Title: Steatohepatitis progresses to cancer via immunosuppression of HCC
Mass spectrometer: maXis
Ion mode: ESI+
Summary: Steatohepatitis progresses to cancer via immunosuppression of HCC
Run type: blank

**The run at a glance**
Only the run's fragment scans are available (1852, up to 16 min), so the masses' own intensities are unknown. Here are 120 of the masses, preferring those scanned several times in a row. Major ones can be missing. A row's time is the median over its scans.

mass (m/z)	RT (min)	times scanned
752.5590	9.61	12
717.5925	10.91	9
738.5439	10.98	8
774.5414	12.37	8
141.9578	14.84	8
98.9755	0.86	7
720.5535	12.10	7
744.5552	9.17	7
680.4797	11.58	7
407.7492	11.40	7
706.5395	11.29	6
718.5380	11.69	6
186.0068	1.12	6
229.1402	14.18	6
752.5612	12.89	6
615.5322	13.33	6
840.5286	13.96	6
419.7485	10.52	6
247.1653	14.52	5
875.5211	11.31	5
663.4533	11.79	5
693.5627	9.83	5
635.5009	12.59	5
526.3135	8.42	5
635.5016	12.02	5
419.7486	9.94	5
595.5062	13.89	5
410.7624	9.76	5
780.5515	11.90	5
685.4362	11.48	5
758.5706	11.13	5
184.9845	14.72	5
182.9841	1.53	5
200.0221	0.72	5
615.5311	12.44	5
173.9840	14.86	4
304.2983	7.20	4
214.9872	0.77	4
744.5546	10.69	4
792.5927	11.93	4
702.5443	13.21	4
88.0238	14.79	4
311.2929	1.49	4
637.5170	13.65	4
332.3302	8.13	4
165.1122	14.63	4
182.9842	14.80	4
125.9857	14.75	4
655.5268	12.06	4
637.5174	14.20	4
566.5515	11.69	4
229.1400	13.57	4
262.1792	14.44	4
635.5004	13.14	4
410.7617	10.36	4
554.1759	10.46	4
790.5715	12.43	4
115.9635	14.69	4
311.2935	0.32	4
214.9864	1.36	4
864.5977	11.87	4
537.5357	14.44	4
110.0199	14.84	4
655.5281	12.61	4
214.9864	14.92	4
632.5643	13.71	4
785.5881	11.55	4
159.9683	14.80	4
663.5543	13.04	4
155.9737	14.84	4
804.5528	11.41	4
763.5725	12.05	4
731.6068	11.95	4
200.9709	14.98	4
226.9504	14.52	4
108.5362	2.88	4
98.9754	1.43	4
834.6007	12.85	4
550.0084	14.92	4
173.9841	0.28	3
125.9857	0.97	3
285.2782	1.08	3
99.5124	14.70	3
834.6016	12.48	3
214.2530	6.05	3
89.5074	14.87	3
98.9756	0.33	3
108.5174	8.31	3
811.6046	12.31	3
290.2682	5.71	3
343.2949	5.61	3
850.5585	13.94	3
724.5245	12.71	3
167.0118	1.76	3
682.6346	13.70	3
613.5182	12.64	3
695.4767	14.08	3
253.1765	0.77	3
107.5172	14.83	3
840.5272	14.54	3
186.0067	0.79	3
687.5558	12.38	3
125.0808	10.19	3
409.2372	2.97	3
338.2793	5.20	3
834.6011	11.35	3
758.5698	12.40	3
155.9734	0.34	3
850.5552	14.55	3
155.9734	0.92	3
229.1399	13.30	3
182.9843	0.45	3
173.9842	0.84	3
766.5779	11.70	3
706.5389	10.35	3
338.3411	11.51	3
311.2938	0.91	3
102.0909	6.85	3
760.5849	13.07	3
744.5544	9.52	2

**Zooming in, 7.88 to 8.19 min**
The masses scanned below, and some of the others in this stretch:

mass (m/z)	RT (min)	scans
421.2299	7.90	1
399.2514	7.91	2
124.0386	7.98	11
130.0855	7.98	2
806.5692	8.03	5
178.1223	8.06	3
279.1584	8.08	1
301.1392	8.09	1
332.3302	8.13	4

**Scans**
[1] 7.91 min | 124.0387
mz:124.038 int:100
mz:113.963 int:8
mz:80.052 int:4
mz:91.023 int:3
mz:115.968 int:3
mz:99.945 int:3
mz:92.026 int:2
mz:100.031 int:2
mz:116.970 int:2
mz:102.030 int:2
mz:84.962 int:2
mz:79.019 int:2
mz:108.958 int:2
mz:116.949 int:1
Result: The ion is C6H6NO2+. A better scan would help confirm this.

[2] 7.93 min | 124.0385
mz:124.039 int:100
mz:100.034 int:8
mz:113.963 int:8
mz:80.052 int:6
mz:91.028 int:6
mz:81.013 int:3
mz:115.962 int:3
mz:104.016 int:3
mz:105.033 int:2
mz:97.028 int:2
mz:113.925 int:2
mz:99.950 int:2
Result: Ion formula probably C6H6NO2+. A better scan would help confirm this.

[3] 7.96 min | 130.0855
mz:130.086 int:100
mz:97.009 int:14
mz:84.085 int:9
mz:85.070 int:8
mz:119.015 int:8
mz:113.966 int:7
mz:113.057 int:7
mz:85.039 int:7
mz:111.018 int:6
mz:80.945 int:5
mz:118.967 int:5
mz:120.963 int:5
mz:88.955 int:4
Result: Ion formula probably C6H12NO2+.

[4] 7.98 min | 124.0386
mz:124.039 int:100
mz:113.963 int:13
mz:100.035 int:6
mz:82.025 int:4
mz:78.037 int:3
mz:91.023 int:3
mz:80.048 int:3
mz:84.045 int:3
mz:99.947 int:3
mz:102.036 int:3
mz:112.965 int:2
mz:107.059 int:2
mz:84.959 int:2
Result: Likely formula C6H5NO2 ([M+H]+, ion C6H6NO2+).

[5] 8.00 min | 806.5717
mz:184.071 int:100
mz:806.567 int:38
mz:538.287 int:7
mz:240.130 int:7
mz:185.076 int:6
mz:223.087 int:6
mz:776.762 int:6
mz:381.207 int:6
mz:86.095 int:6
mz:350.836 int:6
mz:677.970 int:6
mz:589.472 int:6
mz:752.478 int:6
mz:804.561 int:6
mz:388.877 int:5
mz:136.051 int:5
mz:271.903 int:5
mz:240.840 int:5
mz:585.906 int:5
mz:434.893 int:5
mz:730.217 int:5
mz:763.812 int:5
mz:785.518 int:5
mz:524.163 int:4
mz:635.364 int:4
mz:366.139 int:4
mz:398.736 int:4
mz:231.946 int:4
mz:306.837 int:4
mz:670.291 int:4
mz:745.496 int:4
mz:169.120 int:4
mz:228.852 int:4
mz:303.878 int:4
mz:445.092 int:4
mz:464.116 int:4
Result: Fragments are those of a phosphatidylcholine. Mass fits PC 38:6, C46H80NO8P, as [M+H]+.
Peak formulas, by exact mass:
86.095: C5H12N+
538.287: C28H45NO7P+
635.364: C35H56O8P+
806.567: C46H81NO8P+ (precursor)

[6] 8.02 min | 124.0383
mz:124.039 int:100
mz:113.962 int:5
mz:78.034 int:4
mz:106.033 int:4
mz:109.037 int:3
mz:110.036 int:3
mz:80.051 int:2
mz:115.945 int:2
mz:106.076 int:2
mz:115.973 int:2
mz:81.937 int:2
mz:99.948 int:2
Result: Ion formula probably C6H6NO2+.

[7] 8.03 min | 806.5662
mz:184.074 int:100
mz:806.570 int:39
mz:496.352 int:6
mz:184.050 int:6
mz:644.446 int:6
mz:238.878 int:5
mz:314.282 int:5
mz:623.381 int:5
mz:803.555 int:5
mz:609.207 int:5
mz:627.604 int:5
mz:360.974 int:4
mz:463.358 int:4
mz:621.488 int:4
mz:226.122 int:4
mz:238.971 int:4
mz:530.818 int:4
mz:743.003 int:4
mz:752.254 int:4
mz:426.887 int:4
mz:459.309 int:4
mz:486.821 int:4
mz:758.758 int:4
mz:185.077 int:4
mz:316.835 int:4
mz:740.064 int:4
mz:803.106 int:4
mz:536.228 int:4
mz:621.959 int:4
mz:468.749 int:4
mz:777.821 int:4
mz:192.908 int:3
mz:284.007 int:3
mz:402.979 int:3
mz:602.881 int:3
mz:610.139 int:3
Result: Lipid: PC 38:6 (C46H80NO8P, [M+H]+).
Peak formulas, by exact mass:
314.282: C22H36N+
496.352: C28H51NO4P+
806.570: C46H81NO8P+ (precursor)

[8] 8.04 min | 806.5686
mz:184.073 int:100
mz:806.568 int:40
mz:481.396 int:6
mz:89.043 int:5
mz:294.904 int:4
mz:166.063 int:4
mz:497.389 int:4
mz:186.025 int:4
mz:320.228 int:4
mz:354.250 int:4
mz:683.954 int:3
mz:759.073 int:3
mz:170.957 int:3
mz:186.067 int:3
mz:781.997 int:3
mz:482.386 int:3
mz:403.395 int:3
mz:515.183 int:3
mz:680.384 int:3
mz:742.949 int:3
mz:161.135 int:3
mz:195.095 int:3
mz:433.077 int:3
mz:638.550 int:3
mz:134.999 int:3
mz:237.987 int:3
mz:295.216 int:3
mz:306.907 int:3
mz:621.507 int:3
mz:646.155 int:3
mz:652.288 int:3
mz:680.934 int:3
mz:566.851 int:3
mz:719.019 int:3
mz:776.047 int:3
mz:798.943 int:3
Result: Fragments are those of a phosphatidylcholine. Mass fits PC 38:6, C46H80NO8P, as [M+H]+.
Peak formulas, by exact mass:
166.063: C5H13NO3P+
184.073: C5H15NO4P+
806.568: C46H81NO8P+ (precursor)

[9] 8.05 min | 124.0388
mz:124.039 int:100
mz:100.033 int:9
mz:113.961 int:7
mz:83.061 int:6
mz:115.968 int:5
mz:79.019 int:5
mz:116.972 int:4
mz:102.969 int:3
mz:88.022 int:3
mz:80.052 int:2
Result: Ion formula probably C6H6NO2+. A better scan would help confirm this.

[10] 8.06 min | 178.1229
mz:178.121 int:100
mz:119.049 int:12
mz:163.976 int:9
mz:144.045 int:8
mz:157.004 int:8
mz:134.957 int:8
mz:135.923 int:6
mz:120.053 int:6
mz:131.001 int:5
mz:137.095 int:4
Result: Ion formula probably C11H16NO+. A better scan would help confirm this.

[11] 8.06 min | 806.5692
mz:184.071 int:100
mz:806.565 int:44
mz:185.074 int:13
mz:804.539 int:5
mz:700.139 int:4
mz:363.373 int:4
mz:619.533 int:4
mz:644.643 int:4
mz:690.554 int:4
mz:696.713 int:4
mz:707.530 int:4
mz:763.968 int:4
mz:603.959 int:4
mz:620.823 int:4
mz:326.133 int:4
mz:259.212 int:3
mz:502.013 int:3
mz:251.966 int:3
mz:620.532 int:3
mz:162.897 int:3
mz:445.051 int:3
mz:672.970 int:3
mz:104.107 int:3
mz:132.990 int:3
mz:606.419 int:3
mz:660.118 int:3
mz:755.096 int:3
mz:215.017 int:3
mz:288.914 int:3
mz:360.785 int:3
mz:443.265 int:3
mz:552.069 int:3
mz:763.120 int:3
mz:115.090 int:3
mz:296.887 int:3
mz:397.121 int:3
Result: [M+H]+ of PC 38:6, C46H80NO8P (rule-based lipid annotation).

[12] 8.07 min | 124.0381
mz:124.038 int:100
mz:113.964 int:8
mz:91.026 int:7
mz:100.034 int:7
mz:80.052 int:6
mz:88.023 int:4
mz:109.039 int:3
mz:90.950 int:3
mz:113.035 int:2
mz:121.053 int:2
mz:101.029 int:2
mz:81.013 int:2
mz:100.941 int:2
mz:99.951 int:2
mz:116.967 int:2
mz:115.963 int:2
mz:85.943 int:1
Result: Ion formula probably C6H6NO2+. A better scan would help confirm this.

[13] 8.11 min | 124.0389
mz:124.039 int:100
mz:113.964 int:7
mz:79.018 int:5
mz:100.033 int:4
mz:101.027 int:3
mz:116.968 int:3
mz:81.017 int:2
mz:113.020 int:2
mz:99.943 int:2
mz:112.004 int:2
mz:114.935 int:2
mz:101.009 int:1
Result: The ion is C6H6NO2+. A better scan would help confirm this.

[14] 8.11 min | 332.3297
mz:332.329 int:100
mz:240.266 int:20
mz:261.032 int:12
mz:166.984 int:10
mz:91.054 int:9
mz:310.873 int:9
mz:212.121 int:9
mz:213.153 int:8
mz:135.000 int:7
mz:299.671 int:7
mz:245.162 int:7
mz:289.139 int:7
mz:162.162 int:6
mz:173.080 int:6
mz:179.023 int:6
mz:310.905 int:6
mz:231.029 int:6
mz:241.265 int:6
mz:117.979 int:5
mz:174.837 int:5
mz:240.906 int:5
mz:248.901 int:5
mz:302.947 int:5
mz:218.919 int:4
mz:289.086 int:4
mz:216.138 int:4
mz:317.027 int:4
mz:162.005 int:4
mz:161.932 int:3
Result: [M]+ of C23H42N; a weak lead is Benzyl-dimethyl-tetradecylammonium, CCCCCCCCCCCCCC[N+](C)(C)Cc1ccccc1 or something close to it.

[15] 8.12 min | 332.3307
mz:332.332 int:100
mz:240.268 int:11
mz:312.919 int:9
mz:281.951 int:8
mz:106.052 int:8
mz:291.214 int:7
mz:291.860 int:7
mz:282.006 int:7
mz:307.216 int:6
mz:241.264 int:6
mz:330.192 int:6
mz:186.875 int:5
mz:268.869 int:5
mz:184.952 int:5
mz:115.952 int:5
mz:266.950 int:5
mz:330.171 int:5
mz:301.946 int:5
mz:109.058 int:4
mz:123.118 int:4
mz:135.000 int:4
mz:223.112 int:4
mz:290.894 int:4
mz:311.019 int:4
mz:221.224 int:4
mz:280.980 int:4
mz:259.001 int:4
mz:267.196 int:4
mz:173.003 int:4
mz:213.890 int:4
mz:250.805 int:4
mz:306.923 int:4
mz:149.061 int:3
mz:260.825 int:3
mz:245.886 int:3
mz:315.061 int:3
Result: [M]+ of C23H42N; a weak lead is Benzyl-dimethyl-tetradecylammonium, CCCCCCCCCCCCCC[N+](C)(C)Cc1ccccc1 or something close to it.

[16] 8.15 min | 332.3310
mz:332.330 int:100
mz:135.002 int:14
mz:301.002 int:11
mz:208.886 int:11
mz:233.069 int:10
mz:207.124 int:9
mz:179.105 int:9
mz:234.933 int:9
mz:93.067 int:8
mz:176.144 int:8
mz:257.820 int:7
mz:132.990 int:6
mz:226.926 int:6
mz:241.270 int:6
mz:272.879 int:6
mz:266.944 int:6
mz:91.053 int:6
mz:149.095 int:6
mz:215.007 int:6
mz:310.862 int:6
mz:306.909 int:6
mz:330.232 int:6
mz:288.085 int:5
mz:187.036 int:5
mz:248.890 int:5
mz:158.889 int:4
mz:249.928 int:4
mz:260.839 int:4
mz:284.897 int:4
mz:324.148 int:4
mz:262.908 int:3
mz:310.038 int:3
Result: Ion formula probably C23H42N+. A better scan would help confirm this.

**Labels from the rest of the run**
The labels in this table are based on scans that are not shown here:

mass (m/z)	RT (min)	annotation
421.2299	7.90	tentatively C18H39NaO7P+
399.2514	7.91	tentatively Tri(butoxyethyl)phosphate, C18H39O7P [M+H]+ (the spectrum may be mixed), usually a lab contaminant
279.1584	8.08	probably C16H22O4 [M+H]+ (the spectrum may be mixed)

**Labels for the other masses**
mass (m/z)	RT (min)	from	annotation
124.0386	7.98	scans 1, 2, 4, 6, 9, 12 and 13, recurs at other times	probably C6H5NO2 [M+H]+ (perhaps background, or a peak's tail)
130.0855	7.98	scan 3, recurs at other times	tentatively C6H12NO2+ (perhaps background, or a peak's tail)
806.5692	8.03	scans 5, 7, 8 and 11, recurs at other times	PC 38:6, C46H80NO8P [M+H]+ (perhaps background, or a peak's tail)
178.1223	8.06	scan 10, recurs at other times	tentatively C11H16NO+ (perhaps background, or a peak's tail)
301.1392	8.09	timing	probably [M+Na]+ of the molecule that gives 279.1584 (C16H22O4)
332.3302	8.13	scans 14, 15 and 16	tentatively Benzyl-dimethyl-tetradecylammonium or an isomer, C23H42N [M]+, usually a lab contaminant

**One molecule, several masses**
- At 8.08 min, 2 masses probably come from one molecule, C16H22O4: 279.1584 [M+H]+ and 301.1392 [M+Na]+.